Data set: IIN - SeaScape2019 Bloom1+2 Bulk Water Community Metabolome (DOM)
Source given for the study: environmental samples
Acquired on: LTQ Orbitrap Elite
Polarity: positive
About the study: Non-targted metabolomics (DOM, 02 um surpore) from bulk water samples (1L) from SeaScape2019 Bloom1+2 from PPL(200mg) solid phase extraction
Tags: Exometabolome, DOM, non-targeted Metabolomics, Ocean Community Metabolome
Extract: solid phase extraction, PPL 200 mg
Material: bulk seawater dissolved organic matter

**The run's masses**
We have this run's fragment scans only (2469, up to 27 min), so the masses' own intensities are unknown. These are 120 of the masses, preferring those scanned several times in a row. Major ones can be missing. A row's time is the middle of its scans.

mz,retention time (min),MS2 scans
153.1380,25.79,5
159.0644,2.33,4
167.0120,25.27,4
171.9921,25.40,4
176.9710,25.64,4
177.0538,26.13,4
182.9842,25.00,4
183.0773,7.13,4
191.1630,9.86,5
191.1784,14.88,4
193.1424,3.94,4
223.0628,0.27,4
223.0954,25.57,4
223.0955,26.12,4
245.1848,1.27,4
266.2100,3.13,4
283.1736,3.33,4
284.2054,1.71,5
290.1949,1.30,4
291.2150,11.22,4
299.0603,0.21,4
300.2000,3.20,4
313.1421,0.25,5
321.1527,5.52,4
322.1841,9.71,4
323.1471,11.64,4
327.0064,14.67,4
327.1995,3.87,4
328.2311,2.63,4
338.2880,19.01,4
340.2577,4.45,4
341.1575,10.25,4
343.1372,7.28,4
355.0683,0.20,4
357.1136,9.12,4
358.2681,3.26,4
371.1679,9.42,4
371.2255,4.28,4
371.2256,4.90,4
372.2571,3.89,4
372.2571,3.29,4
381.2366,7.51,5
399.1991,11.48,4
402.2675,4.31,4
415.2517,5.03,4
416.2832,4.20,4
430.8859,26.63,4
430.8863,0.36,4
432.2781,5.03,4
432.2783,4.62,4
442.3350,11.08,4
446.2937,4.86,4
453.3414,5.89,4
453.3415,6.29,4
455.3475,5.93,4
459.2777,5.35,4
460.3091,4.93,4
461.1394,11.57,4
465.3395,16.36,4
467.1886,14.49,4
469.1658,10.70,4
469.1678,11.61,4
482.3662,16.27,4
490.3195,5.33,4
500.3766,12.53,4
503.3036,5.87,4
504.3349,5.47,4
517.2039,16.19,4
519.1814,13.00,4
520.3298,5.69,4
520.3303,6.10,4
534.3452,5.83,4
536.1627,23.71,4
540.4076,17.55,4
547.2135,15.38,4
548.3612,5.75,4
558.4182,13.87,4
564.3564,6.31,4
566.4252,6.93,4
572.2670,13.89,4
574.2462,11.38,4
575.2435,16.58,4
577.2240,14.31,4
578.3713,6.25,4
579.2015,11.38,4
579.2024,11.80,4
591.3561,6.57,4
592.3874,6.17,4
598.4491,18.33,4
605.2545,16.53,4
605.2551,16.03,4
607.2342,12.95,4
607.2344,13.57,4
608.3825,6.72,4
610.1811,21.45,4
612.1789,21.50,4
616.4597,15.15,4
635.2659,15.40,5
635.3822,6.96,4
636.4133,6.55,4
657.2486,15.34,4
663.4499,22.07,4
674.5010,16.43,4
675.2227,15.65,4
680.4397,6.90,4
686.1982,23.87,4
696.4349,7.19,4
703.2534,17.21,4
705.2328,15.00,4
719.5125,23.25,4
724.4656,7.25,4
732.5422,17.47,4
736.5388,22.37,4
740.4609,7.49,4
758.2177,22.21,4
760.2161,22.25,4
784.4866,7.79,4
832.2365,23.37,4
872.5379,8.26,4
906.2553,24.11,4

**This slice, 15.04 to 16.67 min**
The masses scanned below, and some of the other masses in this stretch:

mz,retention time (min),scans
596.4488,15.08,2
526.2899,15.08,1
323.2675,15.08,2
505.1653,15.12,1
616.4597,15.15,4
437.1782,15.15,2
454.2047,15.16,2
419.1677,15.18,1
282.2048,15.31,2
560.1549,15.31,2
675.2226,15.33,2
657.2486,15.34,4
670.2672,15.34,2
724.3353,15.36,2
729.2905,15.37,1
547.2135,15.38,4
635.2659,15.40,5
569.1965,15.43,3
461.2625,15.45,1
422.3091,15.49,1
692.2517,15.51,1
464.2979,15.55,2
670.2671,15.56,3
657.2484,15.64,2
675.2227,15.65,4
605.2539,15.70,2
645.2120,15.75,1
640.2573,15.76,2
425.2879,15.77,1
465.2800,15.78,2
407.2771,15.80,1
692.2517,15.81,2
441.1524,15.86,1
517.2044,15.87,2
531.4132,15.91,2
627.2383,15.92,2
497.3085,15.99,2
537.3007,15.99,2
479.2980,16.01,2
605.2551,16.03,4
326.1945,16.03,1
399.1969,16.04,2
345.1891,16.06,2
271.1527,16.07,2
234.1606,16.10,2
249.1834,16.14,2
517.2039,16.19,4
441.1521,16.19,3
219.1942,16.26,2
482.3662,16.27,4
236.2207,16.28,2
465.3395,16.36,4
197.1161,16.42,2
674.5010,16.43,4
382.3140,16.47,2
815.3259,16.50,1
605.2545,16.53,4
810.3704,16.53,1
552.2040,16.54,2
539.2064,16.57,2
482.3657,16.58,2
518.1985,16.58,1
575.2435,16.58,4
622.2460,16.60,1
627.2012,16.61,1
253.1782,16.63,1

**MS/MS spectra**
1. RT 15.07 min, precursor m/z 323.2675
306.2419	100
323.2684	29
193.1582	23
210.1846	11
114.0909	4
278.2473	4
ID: The ion is C19H35N2O2+.
Fragment ions: 323.2684 C19H35N2O2+ precursor; 306.2419 C19H32NO2+ (NH3 lost); 210.1846 C13H24NO+; 193.1582 C13H21O+; 114.0909 C6H12NO+

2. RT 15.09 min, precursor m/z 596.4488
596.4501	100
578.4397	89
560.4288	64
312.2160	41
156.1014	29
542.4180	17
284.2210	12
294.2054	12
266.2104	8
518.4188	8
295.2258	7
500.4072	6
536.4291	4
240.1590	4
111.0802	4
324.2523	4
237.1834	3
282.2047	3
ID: The ion is C34H62NO7+.
Fragment ions: 596.4501 C34H62NO7+ precursor; 578.4397 C34H60NO6+ (H2O lost); 560.4288 C34H58NO5+ (2 H2O lost); 542.4180 C34H56NO4+ (3 H2O lost); 536.4291 C32H58NO5+ (C2H4O2 lost); 518.4188 C32H56NO4+ (C2H6O3 lost); 500.4072 C32H54NO3+; 324.2523 C19H34NO3+; 312.2160 C17H30NO4+; 295.2258 C18H31O3+; 294.2054 C17H28NO3+; 284.2210 C16H30NO3+; 266.2104 C16H28NO2+; 240.1590 C13H22NO3+; 156.1014 C8H14NO2+; 111.0802 C7H11O+

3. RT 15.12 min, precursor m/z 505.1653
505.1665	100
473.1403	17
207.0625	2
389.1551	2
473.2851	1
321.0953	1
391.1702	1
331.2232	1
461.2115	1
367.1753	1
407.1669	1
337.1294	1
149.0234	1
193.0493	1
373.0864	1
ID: C23H30NaO11+; most likely C23H30O11 as [M+Na]+. No structure assigned. Class: Carboxylic acids and derivatives.
Fragment ions: 505.1665 C23H30NaO11+ precursor; 473.1403 C22H26NaO10+ (CH4O lost); 391.1702 C19H28NaO7+; 389.1551 C19H26NaO7+; 367.1753 C19H27O7+; 321.0953 C16H17O7+; 207.0625 C9H12NaO4+

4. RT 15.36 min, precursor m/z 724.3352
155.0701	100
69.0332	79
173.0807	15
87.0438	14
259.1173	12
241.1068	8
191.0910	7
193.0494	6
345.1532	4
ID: C32H54NO17+; most likely C32H50O17 as [M+NH4]+. No structure assigned. Class: Carboxylic acids and derivatives.
Fragment ions: 259.1173 C12H19O6+; 241.1068 C12H17O5+; 193.0494 C10H9O4+; 191.0910 C8H15O5+; 173.0807 C8H13O4+; 155.0701 C8H11O3+; 87.0438 C4H7O2+; 69.0332 C4H5O+
Ranked candidates for C32H50O17 [M+NH4]+: CC(O)CC(=O)OC(C)CC(=O)OC(C)CC(=O)OC(C)CC(=O)OC(C)CC(=O)OC(C)CC(=O)OC(C)CC(=O)OC(C)CC(=O)O (in silico) 23%; something else 77%

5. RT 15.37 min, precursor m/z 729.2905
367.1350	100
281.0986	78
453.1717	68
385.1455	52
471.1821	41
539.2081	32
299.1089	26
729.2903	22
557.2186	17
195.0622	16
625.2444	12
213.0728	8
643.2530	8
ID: Appears at about the same time as scan 4, and the two masses fit one molecule, C32H50O17, as [M+NH4]+ there and [M+Na]+ here. The ion is then C32H50NaO17+.
Fragment ions: 729.2903 C32H50NaO17+ precursor; 643.2530 C28H44NaO15+ (C4H6O2 lost); 471.1821 C20H32NaO11+; 453.1717 C20H30NaO10+; 385.1455 C16H26NaO9+; 367.1350 C16H24NaO8+; 299.1089 C12H20NaO7+; 281.0986 C12H18NaO6+; 213.0728 C8H14NaO5+; 195.0622 C8H12NaO4+
Ranked candidates for C32H50O17 [M+Na]+: CC(O)CC(=O)OC(C)CC(=O)OC(C)CC(=O)OC(C)CC(=O)OC(C)CC(=O)OC(C)CC(=O)OC(C)CC(=O)OC(C)CC(=O)O (in silico) 23%; something else 77%

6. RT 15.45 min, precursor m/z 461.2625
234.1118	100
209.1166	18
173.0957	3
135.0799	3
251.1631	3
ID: C25H37N2O6+; most likely C25H33NO6 as [M+NH4]+. No structure assigned. Class: Benzene and substituted derivatives.
Fragment ions: 234.1118 C13H16NO3+; 209.1166 C12H17O3+
Ranked candidates for C25H33NO6 [M+NH4]+: CC(C)OCC(O)COc1ccc(C(C)(C)c2ccc(OCC3CNC(=O)O3)cc2)cc1 (in silico) 20%; something else 80%

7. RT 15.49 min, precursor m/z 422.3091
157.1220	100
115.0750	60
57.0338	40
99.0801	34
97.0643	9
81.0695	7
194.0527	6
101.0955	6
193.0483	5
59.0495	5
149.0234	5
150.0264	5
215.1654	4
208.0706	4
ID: C21H44NO7+; most likely C21H40O7 as [M+NH4]+. No structure assigned.
Fragment ions: 157.1220 C9H17O2+; 149.0234 C8H5O3+; 115.0750 C6H11O2+; 101.0955 C6H13O+; 99.0801 C6H11O+; 97.0643 C6H9O+; 81.0695 C6H9+; 59.0495 C3H7O+; 57.0338 C3H5O+

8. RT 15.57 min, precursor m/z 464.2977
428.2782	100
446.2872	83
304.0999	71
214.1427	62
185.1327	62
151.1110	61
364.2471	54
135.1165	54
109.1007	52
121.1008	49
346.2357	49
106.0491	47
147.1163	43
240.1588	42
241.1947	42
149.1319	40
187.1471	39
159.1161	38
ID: The ion is C26H42NO6+.
Fragment ions: 446.2872 C26H40NO5+ (H2O lost); 428.2782 C26H38NO4+ (2 H2O lost); 364.2471 C21H34NO4+; 346.2357 C21H32NO3+; 241.1947 C18H25+; 240.1588 C13H22NO3+; 214.1427 C11H20NO3+; 187.1471 C14H19+; 185.1327 C14H17+; 159.1161 C12H15+; 151.1110 C10H15O+; 149.1319 C11H17+; 147.1163 C11H15+; 135.1165 C10H15+; 121.1008 C9H13+; 109.1007 C8H13+; 106.0491 C3H8NO3+

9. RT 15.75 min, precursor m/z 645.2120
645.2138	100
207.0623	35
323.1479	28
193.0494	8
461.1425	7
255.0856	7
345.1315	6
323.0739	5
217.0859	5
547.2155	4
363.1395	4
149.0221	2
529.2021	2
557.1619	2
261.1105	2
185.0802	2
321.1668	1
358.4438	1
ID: Tentative composition C30H38NaO14+.
Fragment ions: 645.2138 C30H38NaO14+ precursor; 529.2021 C26H34NaO10+; 461.1425 C23H25O10+; 363.1395 C17H24NaO7+; 345.1315 C19H21O6+; 323.1479 C17H23O6+; 321.1668 C16H26NaO5+; 261.1105 C15H17O4+; 255.0856 C12H15O6+; 217.0859 C13H13O3+; 207.0623 C9H12NaO4+; 193.0494 C10H9O4+; 185.0802 C9H13O4+; 149.0221 C8H5O3+

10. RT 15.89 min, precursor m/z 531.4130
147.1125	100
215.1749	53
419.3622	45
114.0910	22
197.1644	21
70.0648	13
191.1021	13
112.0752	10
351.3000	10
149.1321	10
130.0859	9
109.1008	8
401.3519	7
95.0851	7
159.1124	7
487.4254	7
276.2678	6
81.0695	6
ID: The ion is C32H55N2O4+. Class: Prenol lipids.
Fragment ions: 487.4254 C31H55N2O2+ (CO2 lost); 419.3622 C26H47N2O2+; 401.3519 C26H45N2O+; 351.3000 C21H39N2O2+; 276.2678 C19H34N+; 215.1749 C11H23N2O2+; 197.1644 C11H21N2O+; 191.1021 C7H15N2O4+; 159.1124 C7H15N2O2+; 149.1321 C11H17+; 147.1125 C6H15N2O2+; 130.0859 C6H12NO2+; 114.0910 C6H12NO+; 112.0752 C6H10NO+; 109.1008 C8H13+; 95.0851 C7H11+; 81.0695 C6H9+; 70.0648 C4H8N+

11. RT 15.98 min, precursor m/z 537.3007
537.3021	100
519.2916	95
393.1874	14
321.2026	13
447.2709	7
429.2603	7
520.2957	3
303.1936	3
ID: C27H46NaO9+; most likely C27H46O9 as [M+Na]+. No structure assigned.
Fragment ions: 537.3021 C27H46NaO9+ precursor; 519.2916 C27H44NaO8+ (H2O lost); 393.1874 C19H30NaO7+; 321.2026 C17H30NaO4+

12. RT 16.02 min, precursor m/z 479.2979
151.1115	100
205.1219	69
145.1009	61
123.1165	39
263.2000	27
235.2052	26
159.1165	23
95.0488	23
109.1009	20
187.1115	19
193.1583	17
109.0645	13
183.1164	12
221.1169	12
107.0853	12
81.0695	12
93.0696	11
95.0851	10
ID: The ion is C27H43O7+.
Fragment ions: 263.2000 C17H27O2+; 235.2052 C16H27O+; 221.1169 C13H17O3+; 205.1219 C13H17O2+; 193.1583 C13H21O+; 187.1115 C13H15O+; 183.1164 C14H15+; 159.1165 C12H15+; 151.1115 C10H15O+; 145.1009 C11H13+; 123.1165 C9H15+; 109.1009 C8H13+; 109.0645 C7H9O+; 107.0853 C8H11+; 95.0851 C7H11+; 95.0488 C6H7O+; 93.0696 C7H9+; 81.0695 C6H9+

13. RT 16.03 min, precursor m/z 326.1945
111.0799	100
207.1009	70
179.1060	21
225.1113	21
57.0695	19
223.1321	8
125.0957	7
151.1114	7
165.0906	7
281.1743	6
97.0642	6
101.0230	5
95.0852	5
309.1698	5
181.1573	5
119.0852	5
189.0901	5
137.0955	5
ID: Tentative composition C17H28NO5+.
Fragment ions: 309.1698 C17H25O5+ (NH3 lost); 281.1743 C16H25O4+ (CH3NO lost); 225.1113 C12H17O4+; 223.1321 C13H19O3+; 207.1009 C12H15O3+; 181.1573 C12H21O+; 179.1060 C11H15O2+; 165.0906 C10H13O2+; 151.1114 C10H15O+; 137.0955 C9H13O+; 125.0957 C8H13O+; 119.0852 C9H11+; 111.0799 C7H11O+; 101.0230 C4H5O3+; 97.0642 C6H9O+; 95.0852 C7H11+; 57.0695 C4H9+

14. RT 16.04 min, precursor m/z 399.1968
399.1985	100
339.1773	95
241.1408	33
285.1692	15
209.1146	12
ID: C18H32NaO8+; most likely C18H32O8 as [M+Na]+. No structure assigned. Class: Glycerolipids.
Fragment ions: 399.1985 C18H32NaO8+ precursor; 339.1773 C16H28NaO6+ (C2H4O2 lost); 285.1692 C15H25O5+; 241.1408 C11H22NaO4+; 209.1146 C10H18NaO3+
Ranked candidates for C18H32O8 [M+Na]+: COC(CCCCCCCC(=O)OC(COC(C)=O)COC(C)=O)OC (in silico) 9%; COC(CCCCCCCC(=O)OCC(COC(C)=O)OC(C)=O)OC (in silico) 6%; something else 85%

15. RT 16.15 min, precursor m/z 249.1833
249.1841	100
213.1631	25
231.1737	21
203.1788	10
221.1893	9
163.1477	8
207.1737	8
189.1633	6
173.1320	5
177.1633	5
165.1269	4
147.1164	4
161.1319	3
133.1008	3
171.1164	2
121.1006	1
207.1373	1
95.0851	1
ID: C16H25O2+; most likely C16H24O2 as [M+H]+. No structure assigned.
Fragment ions: 249.1841 C16H25O2+ precursor; 231.1737 C16H23O+ (H2O lost); 221.1893 C15H25O+ (CO lost); 213.1631 C16H21+ (2 H2O lost); 207.1737 C14H23O+ (C2H2O lost); 207.1373 C13H19O2+ (C3H6 lost); 203.1788 C15H23+ (CH2O2 lost); 189.1633 C14H21+ (C2H4O2 lost); 177.1633 C13H21+ (C3H4O2 lost); 173.1320 C13H17+ (C3H8O2 lost); 171.1164 C13H15+; 165.1269 C11H17O+ (C5H8O lost); 163.1477 C12H19+ (C4H6O2 lost); 161.1319 C12H17+ (C4H8O2 lost); 147.1164 C11H15+; 133.1008 C10H13+; 121.1006 C9H13+; 95.0851 C7H11+

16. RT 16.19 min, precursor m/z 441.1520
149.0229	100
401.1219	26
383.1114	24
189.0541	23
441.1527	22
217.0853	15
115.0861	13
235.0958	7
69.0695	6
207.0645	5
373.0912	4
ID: The ion is C24H25O8+. Class: Benzene and substituted derivatives.
Fragment ions: 441.1527 C24H25O8+ precursor; 401.1219 C21H21O8+ (C3H4 lost); 383.1114 C21H19O7+ (C3H6O lost); 235.0958 C13H15O4+; 217.0853 C13H13O3+; 207.0645 C11H11O4+; 189.0541 C11H9O3+; 149.0229 C8H5O3+; 69.0695 C5H9+

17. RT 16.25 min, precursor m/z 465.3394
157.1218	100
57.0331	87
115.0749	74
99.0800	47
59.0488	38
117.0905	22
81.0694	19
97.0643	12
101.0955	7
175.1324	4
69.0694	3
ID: The ion is C24H49O8+. Class: Organooxygen compounds.
Fragment ions: 157.1218 C9H17O2+; 117.0905 C6H13O2+; 115.0749 C6H11O2+; 101.0955 C6H13O+; 99.0800 C6H11O+; 97.0643 C6H9O+; 81.0694 C6H9+; 59.0488 C3H7O+; 57.0331 C3H5O+

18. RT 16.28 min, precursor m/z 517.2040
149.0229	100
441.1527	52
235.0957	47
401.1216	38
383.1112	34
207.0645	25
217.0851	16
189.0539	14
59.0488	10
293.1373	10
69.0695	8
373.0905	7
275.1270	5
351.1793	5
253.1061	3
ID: Tentative composition C27H33O10+.
Fragment ions: 441.1527 C24H25O8+ (C3H8O2 lost); 401.1216 C21H21O8+; 383.1112 C21H19O7+; 373.0905 C19H17O8+; 351.1793 C19H27O6+; 293.1373 C16H21O5+; 275.1270 C16H19O4+; 235.0957 C13H15O4+; 217.0851 C13H13O3+; 207.0645 C11H11O4+; 189.0539 C11H9O3+; 149.0229 C8H5O3+; 69.0695 C5H9+; 59.0488 C3H7O+

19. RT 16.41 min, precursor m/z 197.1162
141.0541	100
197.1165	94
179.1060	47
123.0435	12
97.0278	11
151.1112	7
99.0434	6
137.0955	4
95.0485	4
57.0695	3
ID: C11H17O3+; most likely C11H16O3 as [M+H]+. No structure assigned.
Fragment ions: 197.1165 C11H17O3+ precursor; 179.1060 C11H15O2+ (H2O lost); 151.1112 C10H15O+ (CH2O2 lost); 141.0541 C7H9O3+ (C4H8 lost); 123.0435 C7H7O2+ (C4H10O lost); 99.0434 C5H7O2+ (C6H10O lost); 97.0278 C5H5O2+
Ranked candidates for C11H16O3 [M+H]+: 5,5-dimethyl-2-(2-oxopropyl)cyclohexane-1,3-dione, CC(=O)CC1C(=O)CC(C)(C)CC1=O 7%; 2-tert-butyl-4,8-dioxatricyclo[4.2.1.03,7]nonan-5-one, CC(C)(C)C1C2CC3C(=O)OC1C3O2 3%; something else 90%

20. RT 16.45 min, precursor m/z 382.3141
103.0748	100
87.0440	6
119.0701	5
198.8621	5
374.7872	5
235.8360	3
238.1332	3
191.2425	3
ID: By mass alone: 103.0748 C5H11O2+, 87.0440 C4H7O2+. No formula scored well. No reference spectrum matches.

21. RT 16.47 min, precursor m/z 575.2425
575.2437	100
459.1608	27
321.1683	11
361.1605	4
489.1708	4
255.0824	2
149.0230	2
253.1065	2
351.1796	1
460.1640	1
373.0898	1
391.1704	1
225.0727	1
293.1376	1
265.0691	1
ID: C28H40NaO11+; most likely C28H40O11 as [M+Na]+. No structure assigned.
Fragment ions: 575.2437 C28H40NaO11+ precursor; 489.1708 C23H30NaO10+ (C5H10O lost); 459.1608 C22H28NaO9+; 373.0898 C17H18NaO8+; 361.1605 C18H26NaO6+; 351.1796 C19H27O6+; 321.1683 C18H25O5+; 255.0824 C10H16NaO6+; 253.1065 C13H17O5+; 149.0230 C8H5O3+

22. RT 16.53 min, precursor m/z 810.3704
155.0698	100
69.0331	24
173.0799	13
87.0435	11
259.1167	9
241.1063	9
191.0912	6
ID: [M+NH4]+ of C36H56O19, probably CC(O)CC(=O)OC(C)CC(=O)OC(C)CC(=O)OC(C)CC(=O)OC(C)CC(=O)OC(C)CC(=O)OC(C)CC(=O)OC(C)CC(=O)OC(C)CC(=O)O. Class: Carboxylic acids and derivatives.
Fragment ions: 259.1167 C12H19O6+; 241.1063 C12H17O5+; 191.0912 C8H15O5+; 173.0799 C8H13O4+; 155.0698 C8H11O3+; 87.0435 C4H7O2+; 69.0331 C4H5O+
Ranked candidates for C36H56O19 [M+NH4]+: CC(O)CC(=O)OC(C)CC(=O)OC(C)CC(=O)OC(C)CC(=O)OC(C)CC(=O)OC(C)CC(=O)OC(C)CC(=O)OC(C)CC(=O)OC(C)CC(=O)O 73%; something else 27%

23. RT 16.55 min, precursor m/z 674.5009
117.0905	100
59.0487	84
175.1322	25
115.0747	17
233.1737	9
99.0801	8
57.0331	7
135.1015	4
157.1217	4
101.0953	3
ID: C33H68O12, seen as [M+NH4]+; assigned to PPG (11), CC(O)COC(C)COC(C)COC(C)COC(C)COC(C)COC(C)COC(C)COC(C)COC(C)COC(C)CO. Class: Organooxygen compounds.
Fragment ions: 233.1737 C12H25O4+; 175.1322 C9H19O3+; 135.1015 C6H15O3+; 117.0905 C6H13O2+; 115.0747 C6H11O2+; 99.0801 C6H11O+; 59.0487 C3H7O+; 57.0331 C3H5O+
Ranked candidates for C33H68O12 [M+NH4]+: PPG (11), CC(O)COC(C)COC(C)COC(C)COC(C)COC(C)COC(C)COC(C)COC(C)COC(C)COC(C)CO 92%; something else 8%

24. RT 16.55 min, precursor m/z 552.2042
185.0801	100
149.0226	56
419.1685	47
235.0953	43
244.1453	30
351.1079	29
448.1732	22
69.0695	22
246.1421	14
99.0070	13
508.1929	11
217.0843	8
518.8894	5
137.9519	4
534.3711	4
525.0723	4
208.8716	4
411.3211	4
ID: Tentative composition C26H34NO12+.
Fragment ions: 508.1929 C25H32O11+•; 448.1732 C23H28O9+•; 419.1685 C22H27O8+; 244.1453 C16H20O2+•; 235.0953 C13H15O4+; 217.0843 C13H13O3+; 185.0801 C9H13O4+; 149.0226 C8H5O3+; 99.0070 C4H3O3+; 69.0695 C5H9+

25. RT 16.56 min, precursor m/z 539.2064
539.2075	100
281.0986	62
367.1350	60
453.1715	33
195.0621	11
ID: The ion is C24H36NaO12+.
Fragment ions: 539.2075 C24H36NaO12+ precursor; 453.1715 C20H30NaO10+ (C4H6O2 lost); 367.1350 C16H24NaO8+; 281.0986 C12H18NaO6+; 195.0621 C8H12NaO4+

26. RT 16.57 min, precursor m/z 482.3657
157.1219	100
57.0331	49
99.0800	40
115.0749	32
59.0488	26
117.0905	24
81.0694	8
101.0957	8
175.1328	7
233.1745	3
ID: C24H52NO8+; most likely C24H48O8 as [M+NH4]+. No structure assigned. Class: Organooxygen compounds.
Fragment ions: 175.1328 C9H19O3+; 157.1219 C9H17O2+; 117.0905 C6H13O2+; 115.0749 C6H11O2+; 101.0957 C6H13O+; 99.0800 C6H11O+; 81.0694 C6H9+; 59.0488 C3H7O+; 57.0331 C3H5O+
Ranked candidates for C24H48O8 [M+NH4]+: C=CCOCC(C)OCC(C)OCC(C)OCC(C)OCC(C)OCC(C)OCC(C)O (in silico) 22%; something else 78%

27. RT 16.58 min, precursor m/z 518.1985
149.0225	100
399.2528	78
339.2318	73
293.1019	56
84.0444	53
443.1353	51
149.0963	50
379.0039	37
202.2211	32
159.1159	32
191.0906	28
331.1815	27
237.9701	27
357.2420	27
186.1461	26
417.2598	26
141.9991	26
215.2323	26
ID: The ion is C26H32NO10+. Class: Benzene and substituted derivatives. A better scan would help confirm this.
Fragment ions: 339.2318 C23H31O2+; 293.1019 C15H17O6+; 191.0906 C8H15O5+; 159.1159 C12H15+; 149.0963 C10H13O+; 149.0225 C8H5O3+

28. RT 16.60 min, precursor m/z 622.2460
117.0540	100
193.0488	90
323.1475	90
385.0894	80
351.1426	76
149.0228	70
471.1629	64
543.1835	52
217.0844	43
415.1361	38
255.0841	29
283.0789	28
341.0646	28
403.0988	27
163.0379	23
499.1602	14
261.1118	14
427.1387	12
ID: C30H40NO13+; most likely C30H36O13 as [M+NH4]+. No structure assigned. Class: Carboxylic acids and derivatives.
Fragment ions: 543.1835 C28H31O11+; 471.1629 C25H27O9+; 427.1387 C23H23O8+; 415.1361 C22H23O8+; 385.0894 C20H17O8+; 351.1426 C18H23O7+; 341.0646 C18H13O7+; 323.1475 C17H23O6+; 261.1118 C15H17O4+; 217.0844 C13H13O3+; 193.0488 C10H9O4+; 163.0379 C9H7O3+; 149.0228 C8H5O3+; 117.0540 C5H9O3+

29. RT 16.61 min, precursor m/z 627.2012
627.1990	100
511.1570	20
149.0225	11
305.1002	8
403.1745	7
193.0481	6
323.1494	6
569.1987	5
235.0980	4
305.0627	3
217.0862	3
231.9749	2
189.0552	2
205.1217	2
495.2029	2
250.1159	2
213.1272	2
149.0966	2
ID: Appears at about the same time as scan 28, and the two masses fit one molecule, C30H36O13, as [M+NH4]+ there and [M+Na]+ here. The ion is then C30H36NaO13+.
Fragment ions: 627.1990 C30H36NaO13+ precursor; 403.1745 C22H27O7+; 305.1002 C16H17O6+; 305.0627 C13H14NaO7+; 217.0862 C13H13O3+; 213.1272 C15H17O+; 205.1217 C13H17O2+; 193.0481 C10H9O4+; 149.0225 C8H5O3+

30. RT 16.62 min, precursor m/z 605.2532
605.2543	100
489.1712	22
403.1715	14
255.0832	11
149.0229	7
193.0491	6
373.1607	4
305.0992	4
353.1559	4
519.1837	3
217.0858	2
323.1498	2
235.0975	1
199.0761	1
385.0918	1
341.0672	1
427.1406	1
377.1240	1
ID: C29H42NaO12+; most likely C29H42O12 as [M+Na]+. No structure assigned.
Fragment ions: 605.2543 C29H42NaO12+ precursor; 489.1712 C23H30NaO10+; 403.1715 C20H28NaO7+; 373.1607 C19H26NaO6+; 353.1559 C16H26NaO7+; 341.0672 C9H18NaO12+; 305.0992 C14H18NaO6+; 255.0832 C10H16NaO6+; 217.0858 C13H13O3+; 193.0491 C10H9O4+; 149.0229 C8H5O3+

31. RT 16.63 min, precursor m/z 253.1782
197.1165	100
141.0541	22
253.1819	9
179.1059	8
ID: C15H25O3+; most likely C15H24O3 as [M+H]+. No structure assigned.
Fragment ions: 253.1819 C15H25O3+ precursor; 197.1165 C11H17O3+ (C4H8 lost); 179.1059 C11H15O2+ (C4H10O lost); 141.0541 C7H9O3+

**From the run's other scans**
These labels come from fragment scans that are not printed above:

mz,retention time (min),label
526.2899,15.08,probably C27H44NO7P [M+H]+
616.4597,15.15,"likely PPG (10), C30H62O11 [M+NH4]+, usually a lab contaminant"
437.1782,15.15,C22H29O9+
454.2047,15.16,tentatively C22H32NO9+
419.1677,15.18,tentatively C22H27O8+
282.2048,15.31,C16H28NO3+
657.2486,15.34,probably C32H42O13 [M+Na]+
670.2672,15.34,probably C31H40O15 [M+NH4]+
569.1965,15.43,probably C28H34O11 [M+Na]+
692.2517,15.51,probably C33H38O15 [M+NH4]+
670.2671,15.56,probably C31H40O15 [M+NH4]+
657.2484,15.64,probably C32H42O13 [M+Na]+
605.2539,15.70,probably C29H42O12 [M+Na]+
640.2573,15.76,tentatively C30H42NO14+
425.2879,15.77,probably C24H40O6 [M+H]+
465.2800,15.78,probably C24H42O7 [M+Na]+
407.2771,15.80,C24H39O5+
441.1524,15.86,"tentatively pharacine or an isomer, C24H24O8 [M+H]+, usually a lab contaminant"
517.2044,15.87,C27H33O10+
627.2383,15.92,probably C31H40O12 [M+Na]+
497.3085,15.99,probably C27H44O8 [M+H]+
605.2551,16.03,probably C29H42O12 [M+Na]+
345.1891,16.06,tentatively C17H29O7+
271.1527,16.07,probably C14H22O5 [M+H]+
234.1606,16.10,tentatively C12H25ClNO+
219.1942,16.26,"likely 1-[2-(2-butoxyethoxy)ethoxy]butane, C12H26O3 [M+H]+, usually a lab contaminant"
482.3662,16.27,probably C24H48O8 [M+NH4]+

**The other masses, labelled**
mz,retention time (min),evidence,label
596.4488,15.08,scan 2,C34H62NO7+
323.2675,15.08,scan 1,C19H35N2O2+
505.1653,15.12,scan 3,probably C23H30O11 [M+Na]+
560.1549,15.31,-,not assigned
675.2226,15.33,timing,probably [M+Na]+ of the molecule that gives 670.2672 (C31H40O15)
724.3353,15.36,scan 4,probably C32H50O17 [M+NH4]+
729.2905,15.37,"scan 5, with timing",probably [M+Na]+ of the molecule that gives 724.3353 (C32H50O17)
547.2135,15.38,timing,probably [M+H]+ of the molecule that gives 569.1965 (C28H34O11)
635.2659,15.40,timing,probably [M+H]+ of the molecule that gives 657.2486 (C32H42O13)
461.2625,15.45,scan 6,probably C25H33NO6 [M+NH4]+
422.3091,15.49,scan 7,probably C21H40O7 [M+NH4]+
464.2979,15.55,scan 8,C26H42NO6+
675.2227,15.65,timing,probably [M+Na]+ of the molecule that gives 670.2671 (C31H40O15)
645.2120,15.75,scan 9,tentatively C30H38NaO14+
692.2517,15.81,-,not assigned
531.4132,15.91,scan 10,C32H55N2O4+
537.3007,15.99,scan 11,probably C27H46O9 [M+Na]+
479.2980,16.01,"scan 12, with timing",probably [M+H-H2O]+ of the molecule that gives 497.3085 (C27H44O8)
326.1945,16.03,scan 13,tentatively C17H28NO5+
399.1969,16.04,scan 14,probably C18H32O8 [M+Na]+
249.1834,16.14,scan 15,probably C16H24O2 [M+H]+
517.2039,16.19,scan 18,tentatively C27H33O10+
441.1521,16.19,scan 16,C24H25O8+
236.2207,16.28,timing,"probably [M+NH4]+ of the molecule that gives 219.1942 (likely 1-[2-(2-butoxyethoxy)ethoxy]butane), usually a lab contaminant"
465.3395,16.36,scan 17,C24H49O8+
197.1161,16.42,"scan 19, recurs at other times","probably C11H16O3 [M+H]+ (perhaps background, or a peak's tail)"
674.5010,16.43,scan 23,"PPG (11), C33H68O12 [M+NH4]+, usually a lab contaminant"
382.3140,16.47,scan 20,not assigned
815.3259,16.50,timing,"probably [M+Na]+ of the molecule that gives 810.3704 (C36H56O19), usually a lab contaminant"
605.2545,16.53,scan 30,probably C29H42O12 [M+Na]+
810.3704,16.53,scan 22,"likely CC(O)CC(=O)OC(C)CC(=O)OC(C)CC(=O)OC(C)CC(=O)OC(C)CC(=O)OC(C)CC(=O)OC(C)CC(=O)OC(C)CC(=O)OC(C)CC(=O)O, C36H56O19 [M+NH4]+, usually a lab contaminant"
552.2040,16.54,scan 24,tentatively C26H34NO12+
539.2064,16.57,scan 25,C24H36NaO12+
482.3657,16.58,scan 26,probably C24H48O8 [M+NH4]+
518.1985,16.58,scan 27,probably C26H32NO10+
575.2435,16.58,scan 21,probably C28H40O11 [M+Na]+
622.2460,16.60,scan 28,probably C30H36O13 [M+NH4]+
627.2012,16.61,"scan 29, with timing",probably [M+Na]+ of the molecule that gives 622.2460 (C30H36O13)
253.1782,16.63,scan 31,probably C15H24O3 [M+H]+

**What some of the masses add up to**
- At 15.34 min, 2 masses probably come from one molecule, C32H42O13: 657.2486 [M+Na]+ and 635.2659 [M+H]+.
- At 15.34 min, 2 masses probably come from one molecule, C31H40O15: 670.2672 [M+NH4]+ and 675.2226 [M+Na]+.
- At 15.36 min, 2 masses probably come from one molecule, C32H50O17: 724.3353 [M+NH4]+ and 729.2905 [M+Na]+.
- At 15.43 min, 2 masses probably come from one molecule, C28H34O11: 569.1965 [M+Na]+ and 547.2135 [M+H]+.
- At 15.56 min, 2 masses probably come from one molecule, C31H40O15: 670.2671 [M+NH4]+ and 675.2227 [M+Na]+.
- At 15.99 min, 2 masses probably come from one molecule, C27H44O8: 497.3085 [M+H]+ and 479.2980 [M+H-H2O]+.
- At 16.26 min, 2 masses probably come from one molecule, likely 1-[2-(2-butoxyethoxy)ethoxy]butane (C12H26O3), usually a lab contaminant: 219.1942 [M+H]+ and 236.2207 [M+NH4]+.
- At 16.53 min, 2 masses probably come from one molecule, likely CC(O)CC(=O)OC(C)CC(=O)OC(C)CC(=O)OC(C)CC(=O)OC(C)CC(=O)OC(C)CC(=O)OC(C)CC(=O)OC(C)CC(=O)OC(C)CC(=O)O (C36H56O19), usually a lab contaminant: 810.3704 [M+NH4]+ and 815.3259 [M+Na]+.
- At 16.60 min, 2 masses probably come from one molecule, C30H36O13: 622.2460 [M+NH4]+ and 627.2012 [M+Na]+.